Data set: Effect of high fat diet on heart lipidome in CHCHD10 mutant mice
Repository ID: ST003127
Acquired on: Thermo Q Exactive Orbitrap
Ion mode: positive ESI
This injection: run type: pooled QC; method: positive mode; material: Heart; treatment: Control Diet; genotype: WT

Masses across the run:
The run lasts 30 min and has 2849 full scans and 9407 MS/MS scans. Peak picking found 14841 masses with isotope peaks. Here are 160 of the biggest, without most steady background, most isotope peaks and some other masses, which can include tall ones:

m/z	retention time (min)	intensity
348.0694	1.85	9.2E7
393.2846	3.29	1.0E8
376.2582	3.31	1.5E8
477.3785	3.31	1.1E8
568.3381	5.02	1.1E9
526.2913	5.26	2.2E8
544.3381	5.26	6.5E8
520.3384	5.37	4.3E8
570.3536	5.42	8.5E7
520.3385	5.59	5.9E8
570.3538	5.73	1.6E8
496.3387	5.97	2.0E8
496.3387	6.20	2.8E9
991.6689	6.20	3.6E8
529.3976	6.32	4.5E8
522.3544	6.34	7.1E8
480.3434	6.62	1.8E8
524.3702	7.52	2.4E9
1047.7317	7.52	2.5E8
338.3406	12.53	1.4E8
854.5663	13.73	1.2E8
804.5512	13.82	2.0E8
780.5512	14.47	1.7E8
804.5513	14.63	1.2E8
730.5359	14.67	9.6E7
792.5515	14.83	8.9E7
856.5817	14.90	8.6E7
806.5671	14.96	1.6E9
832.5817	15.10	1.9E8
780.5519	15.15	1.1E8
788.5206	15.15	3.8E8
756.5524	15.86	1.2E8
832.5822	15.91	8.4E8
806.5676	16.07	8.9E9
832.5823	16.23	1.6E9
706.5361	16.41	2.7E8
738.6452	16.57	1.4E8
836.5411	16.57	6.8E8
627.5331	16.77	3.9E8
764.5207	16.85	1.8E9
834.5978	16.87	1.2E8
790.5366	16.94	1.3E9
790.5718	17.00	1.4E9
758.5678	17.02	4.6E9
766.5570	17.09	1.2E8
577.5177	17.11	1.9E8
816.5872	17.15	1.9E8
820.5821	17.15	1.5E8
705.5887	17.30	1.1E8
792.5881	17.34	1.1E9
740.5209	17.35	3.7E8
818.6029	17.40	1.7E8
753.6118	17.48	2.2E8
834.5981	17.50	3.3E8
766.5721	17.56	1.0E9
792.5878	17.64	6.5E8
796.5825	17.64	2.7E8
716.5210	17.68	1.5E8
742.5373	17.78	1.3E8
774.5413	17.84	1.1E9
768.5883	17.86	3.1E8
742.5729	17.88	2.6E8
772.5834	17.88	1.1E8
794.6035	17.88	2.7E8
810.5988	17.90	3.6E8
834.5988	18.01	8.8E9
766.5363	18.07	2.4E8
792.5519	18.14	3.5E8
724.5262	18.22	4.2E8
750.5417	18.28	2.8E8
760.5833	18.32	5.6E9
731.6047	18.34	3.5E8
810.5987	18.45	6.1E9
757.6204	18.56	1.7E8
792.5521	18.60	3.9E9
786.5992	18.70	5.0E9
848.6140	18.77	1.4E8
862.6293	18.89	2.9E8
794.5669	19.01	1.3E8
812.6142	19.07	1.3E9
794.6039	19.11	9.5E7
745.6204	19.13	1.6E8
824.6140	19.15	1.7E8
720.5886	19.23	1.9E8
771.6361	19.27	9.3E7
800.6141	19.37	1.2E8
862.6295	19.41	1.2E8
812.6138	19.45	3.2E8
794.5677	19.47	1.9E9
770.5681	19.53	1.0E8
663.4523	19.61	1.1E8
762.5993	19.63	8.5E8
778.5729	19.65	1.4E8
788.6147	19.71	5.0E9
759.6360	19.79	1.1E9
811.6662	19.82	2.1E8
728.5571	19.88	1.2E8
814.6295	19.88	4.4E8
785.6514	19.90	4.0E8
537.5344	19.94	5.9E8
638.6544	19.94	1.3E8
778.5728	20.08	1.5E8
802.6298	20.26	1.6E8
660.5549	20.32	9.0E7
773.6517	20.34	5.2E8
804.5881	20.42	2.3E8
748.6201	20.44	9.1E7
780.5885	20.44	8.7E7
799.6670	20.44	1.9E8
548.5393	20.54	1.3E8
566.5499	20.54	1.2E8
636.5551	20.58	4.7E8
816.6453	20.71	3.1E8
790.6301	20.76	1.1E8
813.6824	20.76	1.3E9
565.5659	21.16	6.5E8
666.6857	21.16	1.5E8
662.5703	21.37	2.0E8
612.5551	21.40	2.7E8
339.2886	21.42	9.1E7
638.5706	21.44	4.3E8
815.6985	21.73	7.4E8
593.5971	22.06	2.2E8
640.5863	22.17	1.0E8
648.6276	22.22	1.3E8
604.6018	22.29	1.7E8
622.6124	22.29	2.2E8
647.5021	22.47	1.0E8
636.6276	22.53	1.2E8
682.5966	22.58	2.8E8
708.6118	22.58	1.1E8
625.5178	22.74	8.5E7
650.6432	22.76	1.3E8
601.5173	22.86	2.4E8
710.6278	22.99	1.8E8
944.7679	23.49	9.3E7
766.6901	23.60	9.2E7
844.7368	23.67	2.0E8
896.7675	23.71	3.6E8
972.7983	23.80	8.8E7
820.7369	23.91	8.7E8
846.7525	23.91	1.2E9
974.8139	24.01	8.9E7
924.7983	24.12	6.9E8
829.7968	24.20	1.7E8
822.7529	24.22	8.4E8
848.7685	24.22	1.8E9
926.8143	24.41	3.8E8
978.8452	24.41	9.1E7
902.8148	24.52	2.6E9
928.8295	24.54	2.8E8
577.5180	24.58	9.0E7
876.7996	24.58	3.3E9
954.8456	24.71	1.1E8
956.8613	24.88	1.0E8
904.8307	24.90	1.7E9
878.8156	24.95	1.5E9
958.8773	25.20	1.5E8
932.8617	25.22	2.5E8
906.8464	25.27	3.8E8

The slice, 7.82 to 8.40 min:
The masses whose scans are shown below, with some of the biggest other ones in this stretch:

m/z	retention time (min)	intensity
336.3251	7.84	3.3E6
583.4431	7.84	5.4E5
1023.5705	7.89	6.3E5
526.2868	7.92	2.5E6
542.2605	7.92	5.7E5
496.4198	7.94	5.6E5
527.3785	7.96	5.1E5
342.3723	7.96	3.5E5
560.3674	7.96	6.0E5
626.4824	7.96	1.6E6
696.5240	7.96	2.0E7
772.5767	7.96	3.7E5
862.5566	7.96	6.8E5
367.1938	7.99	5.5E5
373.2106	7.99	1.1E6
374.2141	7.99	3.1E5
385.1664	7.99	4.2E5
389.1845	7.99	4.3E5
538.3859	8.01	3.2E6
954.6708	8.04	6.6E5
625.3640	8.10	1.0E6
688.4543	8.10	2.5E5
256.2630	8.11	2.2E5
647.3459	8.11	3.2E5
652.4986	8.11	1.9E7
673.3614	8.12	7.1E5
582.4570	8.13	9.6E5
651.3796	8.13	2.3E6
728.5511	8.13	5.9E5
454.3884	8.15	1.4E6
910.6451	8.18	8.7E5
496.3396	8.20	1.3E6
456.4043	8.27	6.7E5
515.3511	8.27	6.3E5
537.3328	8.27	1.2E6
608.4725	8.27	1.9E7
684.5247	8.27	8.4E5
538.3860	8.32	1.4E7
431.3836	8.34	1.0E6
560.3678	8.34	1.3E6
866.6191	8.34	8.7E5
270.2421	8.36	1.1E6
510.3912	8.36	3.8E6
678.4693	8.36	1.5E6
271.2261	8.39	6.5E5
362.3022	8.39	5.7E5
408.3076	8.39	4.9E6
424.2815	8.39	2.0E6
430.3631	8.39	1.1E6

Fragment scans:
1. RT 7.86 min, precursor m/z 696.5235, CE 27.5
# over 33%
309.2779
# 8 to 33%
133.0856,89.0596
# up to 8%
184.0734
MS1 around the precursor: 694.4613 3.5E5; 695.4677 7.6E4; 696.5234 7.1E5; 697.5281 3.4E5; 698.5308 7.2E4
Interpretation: [M+NH4]+ of C36H70O11; a weak lead is CCCCCCCCC=CCCCCCCCC(=O)OCCOCCOCCOCCOCCOCCOCCOCCOCCO or something close to it.
Peaks:
309.2779: C20H37O2+
133.0856: C6H13O3+
89.0596: C4H9O2+

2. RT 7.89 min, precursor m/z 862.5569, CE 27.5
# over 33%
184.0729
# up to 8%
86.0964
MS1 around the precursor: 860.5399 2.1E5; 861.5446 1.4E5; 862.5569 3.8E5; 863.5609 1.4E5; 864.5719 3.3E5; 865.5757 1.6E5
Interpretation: Ion formula probably C46H82NNaO10P+. This ion alone may not settle the call.
Peaks:
86.0964: C5H12N+

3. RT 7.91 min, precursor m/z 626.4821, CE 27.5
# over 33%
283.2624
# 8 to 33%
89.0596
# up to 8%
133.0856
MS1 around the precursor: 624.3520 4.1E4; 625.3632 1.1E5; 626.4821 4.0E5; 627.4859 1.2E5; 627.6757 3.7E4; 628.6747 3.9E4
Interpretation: [M+NH4]+ of C32H64O10; probably CCCCCCCCCCCCCCCC(=O)OCCOCCOCCOCCOCCOCCOCCOCCO or a near isomer.
Peaks:
283.2624: C18H35O2+
133.0856: C6H13O3+
89.0596: C4H9O2+

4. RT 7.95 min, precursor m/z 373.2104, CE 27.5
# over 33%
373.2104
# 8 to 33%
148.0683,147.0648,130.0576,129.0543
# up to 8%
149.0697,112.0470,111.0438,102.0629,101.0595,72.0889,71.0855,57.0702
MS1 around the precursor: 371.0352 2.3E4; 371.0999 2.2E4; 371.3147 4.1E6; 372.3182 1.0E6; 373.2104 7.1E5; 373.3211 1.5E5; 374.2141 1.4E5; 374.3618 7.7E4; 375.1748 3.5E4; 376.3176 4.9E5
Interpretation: Low-mass fragments fit 129.0543 C6H9O3+, 111.0438 C6H7O2+, 101.0595 C5H9O2+, 71.0855 C5H11+, 57.0702 C4H9+.

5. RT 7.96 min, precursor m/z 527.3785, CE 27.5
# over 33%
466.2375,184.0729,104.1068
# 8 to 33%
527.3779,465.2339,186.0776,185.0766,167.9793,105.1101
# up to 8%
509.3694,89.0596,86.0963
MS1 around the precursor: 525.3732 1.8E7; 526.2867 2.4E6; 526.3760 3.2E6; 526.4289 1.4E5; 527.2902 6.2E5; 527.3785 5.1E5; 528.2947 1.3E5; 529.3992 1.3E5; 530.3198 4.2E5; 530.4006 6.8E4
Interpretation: Low-mass fragments fit 104.1068 C5H14NO+, 89.0596 C4H9O2+. The spectrum may be mixed.

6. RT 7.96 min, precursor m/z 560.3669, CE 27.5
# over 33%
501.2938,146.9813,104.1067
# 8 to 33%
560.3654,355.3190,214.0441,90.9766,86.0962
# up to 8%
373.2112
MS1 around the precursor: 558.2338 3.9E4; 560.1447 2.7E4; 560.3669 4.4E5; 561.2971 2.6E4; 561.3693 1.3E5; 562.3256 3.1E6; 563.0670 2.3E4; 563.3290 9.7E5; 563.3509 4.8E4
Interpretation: Likely the lipid LPC 19:0 (C27H56NO7P, [M+Na]+).
Peaks:
560.3654: precursor
501.2938: C24H47NaO7P+ (C3H9N lost)
373.2112: C17H35NaO5P+
355.3190: C22H43O3+
146.9813: C2H5NaO4P+
104.1067: C5H14NO+
86.0962: C5H12N+

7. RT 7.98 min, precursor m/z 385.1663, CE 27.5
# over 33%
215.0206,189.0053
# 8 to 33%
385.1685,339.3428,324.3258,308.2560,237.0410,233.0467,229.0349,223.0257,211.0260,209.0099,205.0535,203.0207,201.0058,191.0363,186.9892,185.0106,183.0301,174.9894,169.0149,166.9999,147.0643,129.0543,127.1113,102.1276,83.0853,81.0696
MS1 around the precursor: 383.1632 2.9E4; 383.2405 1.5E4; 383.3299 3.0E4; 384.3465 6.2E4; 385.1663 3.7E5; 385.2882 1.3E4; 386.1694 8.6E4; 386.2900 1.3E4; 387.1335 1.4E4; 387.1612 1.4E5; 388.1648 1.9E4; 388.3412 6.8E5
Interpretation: Low-mass fragments fit 129.0543 C6H9O3+, 127.1113 C8H15O+, 102.1276 C6H16N+, 83.0853 C6H11+, 81.0696 C6H9+.

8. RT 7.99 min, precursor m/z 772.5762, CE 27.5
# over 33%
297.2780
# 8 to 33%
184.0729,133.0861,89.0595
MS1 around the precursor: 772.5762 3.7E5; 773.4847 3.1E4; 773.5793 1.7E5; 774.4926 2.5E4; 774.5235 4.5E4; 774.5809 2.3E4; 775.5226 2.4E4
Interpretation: Likely formula C39H78O13 ([M+NH4]+, ion C39H82NO13+).
Chance of each structure for C39H78O13 [M+NH4]+:
0.19 CCCCCCCCCCCCCCCCC(=O)OCCOCCOCCOCCOCCOCCOCCOCCOCCOCCOCCO (in silico)
0.81 something else
Peaks:
297.2780: C19H37O2+
133.0861: C6H13O3+
89.0595: C4H9O2+

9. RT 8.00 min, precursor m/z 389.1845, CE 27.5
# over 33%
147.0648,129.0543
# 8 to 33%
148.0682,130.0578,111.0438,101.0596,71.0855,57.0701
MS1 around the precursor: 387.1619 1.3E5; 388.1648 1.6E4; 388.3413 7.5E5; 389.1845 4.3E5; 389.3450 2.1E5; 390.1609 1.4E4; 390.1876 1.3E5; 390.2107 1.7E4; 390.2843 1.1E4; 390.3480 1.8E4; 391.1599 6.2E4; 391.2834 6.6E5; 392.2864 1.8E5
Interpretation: Low-mass fragments fit 129.0543 C6H9O3+, 111.0438 C6H7O2+, 101.0596 C5H9O2+, 71.0855 C5H11+, 57.0701 C4H9+. Candidate ion formulas, none certain: C16H29N4O5S+, score 0.31.

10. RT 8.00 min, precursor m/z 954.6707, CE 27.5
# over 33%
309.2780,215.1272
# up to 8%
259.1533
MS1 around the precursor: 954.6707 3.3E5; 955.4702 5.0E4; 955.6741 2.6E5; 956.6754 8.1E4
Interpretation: Likely formula C49H92O16 ([M+NH4]+, ion C49H96NO16+). This scan alone may not settle the call.
Chance of each structure for C49H92O16 [M+NH4]+:
0.14 CCCCCCCCC=CCCCCCCCC(=O)OCCOCCOCCOCCOCCOCCOCCOCCOCCOCCOCCOC(=O)CCCCCCCC(=O)O (in silico)
0.86 something else
Peaks:
309.2780: C20H37O2+
259.1533: C13H23O5+
215.1272: C11H19O4+

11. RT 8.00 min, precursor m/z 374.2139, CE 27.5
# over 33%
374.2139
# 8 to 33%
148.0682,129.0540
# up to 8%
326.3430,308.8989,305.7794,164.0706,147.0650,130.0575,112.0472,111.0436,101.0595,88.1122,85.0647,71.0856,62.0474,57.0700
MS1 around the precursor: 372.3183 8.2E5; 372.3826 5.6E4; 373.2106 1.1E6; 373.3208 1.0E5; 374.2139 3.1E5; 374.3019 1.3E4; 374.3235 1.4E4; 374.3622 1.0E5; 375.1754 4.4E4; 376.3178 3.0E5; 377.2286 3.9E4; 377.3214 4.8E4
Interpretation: Low-mass fragments fit 147.0650 C6H11O4+, 129.0540 C6H9O3+, 111.0436 C6H7O2+, 101.0595 C5H9O2+, 88.1122 C5H14N+, 85.0647 C5H9O+, 71.0856 C5H11+, 57.0700 C4H9+.

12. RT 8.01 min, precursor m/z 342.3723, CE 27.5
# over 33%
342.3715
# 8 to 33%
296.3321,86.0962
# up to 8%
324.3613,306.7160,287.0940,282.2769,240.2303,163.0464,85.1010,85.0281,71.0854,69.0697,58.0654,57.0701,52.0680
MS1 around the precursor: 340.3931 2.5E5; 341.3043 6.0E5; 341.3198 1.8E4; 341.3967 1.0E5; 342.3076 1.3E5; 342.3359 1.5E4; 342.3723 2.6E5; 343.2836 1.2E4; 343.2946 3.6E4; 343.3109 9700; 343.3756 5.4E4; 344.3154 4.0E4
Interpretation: The ion is C22H48NO+.
Peaks:
342.3715: precursor
324.3613: C22H46N+ (H2O lost)
86.0962: C5H12N+
85.1010: C6H13+
71.0854: C5H11+
69.0697: C5H9+
58.0654: C3H8N+
57.0701: C4H9+

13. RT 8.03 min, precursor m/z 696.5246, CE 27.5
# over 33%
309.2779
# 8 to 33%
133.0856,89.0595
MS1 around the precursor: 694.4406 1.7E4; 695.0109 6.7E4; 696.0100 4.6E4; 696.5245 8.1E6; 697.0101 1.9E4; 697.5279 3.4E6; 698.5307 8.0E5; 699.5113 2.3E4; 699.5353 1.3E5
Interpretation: [M+NH4]+ of C36H70O11; a weak lead is CCCCCCCCC=CCCCCCCCC(=O)OCCOCCOCCOCCOCCOCCOCCOCCOCCO or something close to it.
Peaks:
309.2779: C20H37O2+
133.0856: C6H13O3+
89.0595: C4H9O2+

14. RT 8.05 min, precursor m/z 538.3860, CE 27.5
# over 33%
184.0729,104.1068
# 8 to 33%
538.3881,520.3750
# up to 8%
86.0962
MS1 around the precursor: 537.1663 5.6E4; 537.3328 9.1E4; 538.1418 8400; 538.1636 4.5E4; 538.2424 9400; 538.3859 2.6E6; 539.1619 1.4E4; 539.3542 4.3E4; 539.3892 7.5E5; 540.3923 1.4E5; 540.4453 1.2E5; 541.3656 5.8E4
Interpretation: Lipid: LPC 19:0 (C27H56NO7P, [M+H]+).
Peaks:
538.3881: precursor
520.3750: C27H55NO6P+ (H2O lost)
104.1068: C5H14NO+
86.0962: C5H12N+

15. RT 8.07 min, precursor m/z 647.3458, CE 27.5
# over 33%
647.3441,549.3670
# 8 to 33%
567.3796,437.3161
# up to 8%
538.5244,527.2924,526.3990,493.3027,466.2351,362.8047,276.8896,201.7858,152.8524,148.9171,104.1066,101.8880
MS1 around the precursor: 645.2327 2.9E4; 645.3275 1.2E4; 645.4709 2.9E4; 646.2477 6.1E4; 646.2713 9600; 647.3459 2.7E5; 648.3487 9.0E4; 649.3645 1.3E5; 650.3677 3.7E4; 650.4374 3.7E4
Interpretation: Mass differences fit HPO3 to 567.3796. Low-mass fragments fit 104.1066 C5H14NO+.

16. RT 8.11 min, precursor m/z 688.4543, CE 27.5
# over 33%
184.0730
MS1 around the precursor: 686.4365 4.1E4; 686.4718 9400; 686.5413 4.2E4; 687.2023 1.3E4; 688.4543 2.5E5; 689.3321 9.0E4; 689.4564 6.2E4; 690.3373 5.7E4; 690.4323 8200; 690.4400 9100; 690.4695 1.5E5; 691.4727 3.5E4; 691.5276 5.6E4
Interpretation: Likely the lipid PS O-30:3 (C36H66NO9P, [M+H]+).

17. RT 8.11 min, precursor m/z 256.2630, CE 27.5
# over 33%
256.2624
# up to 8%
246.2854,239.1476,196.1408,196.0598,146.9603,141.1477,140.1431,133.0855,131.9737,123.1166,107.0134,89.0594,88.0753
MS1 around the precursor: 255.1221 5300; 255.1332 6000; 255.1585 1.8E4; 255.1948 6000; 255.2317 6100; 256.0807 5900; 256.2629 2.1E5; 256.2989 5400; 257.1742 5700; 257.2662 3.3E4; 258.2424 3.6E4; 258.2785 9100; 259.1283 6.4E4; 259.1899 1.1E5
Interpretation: Ion formula probably C16H34NO+.

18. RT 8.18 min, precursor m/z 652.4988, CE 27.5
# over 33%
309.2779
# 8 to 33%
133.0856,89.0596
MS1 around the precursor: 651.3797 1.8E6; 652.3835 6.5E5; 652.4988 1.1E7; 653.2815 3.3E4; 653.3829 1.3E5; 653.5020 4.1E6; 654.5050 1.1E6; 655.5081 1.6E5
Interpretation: [M+NH4]+ of C34H66O10; a weak lead is CCCCCCCCC=CCCCCCCCC(=O)OCCOCCOCCOCCOCCOCCOCCOCCO or something close to it. Class: Fatty Acyls.
Peaks:
309.2779: C20H37O2+

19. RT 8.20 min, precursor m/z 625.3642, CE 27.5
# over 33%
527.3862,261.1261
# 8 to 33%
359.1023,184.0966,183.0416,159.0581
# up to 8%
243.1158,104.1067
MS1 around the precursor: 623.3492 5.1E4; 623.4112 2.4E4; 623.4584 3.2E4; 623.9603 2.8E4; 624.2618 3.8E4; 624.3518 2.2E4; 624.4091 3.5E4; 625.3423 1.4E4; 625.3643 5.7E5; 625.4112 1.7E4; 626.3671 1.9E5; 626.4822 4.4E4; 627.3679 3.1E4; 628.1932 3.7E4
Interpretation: Mass differences fit H3PO4 to 527.3862. Low-mass fragments fit 104.1067 C5H14NO+.

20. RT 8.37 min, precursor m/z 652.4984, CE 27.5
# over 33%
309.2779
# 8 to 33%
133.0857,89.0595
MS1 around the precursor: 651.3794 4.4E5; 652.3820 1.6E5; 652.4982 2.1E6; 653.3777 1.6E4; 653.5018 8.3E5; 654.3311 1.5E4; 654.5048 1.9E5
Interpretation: [M+NH4]+ of C34H66O10; a weak lead is CCCCCCCCC=CCCCCCCCC(=O)OCCOCCOCCOCCOCCOCCOCCOCCO or something close to it.
Peaks:
309.2779: C20H37O2+

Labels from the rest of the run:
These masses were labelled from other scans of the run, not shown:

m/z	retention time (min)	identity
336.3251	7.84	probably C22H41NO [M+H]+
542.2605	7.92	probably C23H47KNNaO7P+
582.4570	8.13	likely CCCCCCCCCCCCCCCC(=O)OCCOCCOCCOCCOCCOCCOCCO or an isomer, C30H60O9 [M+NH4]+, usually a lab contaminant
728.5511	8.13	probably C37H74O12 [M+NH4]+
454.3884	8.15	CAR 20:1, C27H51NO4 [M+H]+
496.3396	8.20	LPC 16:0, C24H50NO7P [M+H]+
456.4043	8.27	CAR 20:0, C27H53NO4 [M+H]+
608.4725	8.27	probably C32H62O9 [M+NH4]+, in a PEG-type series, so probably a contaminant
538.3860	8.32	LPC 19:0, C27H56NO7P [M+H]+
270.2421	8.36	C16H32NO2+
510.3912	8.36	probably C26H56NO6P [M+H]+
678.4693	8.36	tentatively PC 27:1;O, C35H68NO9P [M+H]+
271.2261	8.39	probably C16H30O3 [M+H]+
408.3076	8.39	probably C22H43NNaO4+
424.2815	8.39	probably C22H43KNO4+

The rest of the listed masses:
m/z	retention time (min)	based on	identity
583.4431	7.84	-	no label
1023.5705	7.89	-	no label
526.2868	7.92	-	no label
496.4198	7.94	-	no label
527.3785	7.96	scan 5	no label
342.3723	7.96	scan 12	C22H48NO+
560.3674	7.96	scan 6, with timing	probably [M+Na]+ of the molecule that gives 538.3859 (LPC 19:0)
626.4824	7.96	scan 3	likely CCCCCCCCCCCCCCCC(=O)OCCOCCOCCOCCOCCOCCOCCOCCO or an isomer, C32H64O10 [M+NH4]+, usually a lab contaminant
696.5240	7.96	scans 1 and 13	tentatively CCCCCCCCC=CCCCCCCCC(=O)OCCOCCOCCOCCOCCOCCOCCOCCOCCO or an isomer, C36H70O11 [M+NH4]+, usually a lab contaminant
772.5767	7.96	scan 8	probably C39H78O13 [M+NH4]+
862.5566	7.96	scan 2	tentatively C46H82NNaO10P+
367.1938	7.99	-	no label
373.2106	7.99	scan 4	no label
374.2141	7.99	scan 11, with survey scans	probably an isotope peak of 373.2106
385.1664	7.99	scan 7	no label
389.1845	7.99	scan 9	no label
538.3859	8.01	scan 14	LPC 19:0, C27H56NO7P [M+H]+
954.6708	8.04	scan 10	probably C49H92O16 [M+NH4]+
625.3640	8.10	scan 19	no label
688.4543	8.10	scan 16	likely PS O-30:3, C36H66NO9P [M+H]+
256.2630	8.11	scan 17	tentatively C16H34NO+
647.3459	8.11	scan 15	no label
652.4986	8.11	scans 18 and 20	tentatively CCCCCCCCC=CCCCCCCCC(=O)OCCOCCOCCOCCOCCOCCOCCOCCO or an isomer, C34H66O10 [M+NH4]+, usually a lab contaminant
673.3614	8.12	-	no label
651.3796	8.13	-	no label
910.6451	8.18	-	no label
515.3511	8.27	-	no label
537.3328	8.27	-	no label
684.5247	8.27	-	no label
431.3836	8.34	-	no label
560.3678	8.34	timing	probably [M+Na]+ of the molecule that gives 538.3860 (LPC 19:0)
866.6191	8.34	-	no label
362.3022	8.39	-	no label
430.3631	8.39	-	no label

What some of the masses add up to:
- At 8.01 min, 2 masses probably come from one molecule, LPC 19:0 (C27H56NO7P): 538.3859 [M+H]+ and 560.3674 [M+Na]+.
- At 8.32 min, 2 masses probably come from one molecule, LPC 19:0 (C27H56NO7P): 538.3860 [M+H]+ and 560.3678 [M+Na]+.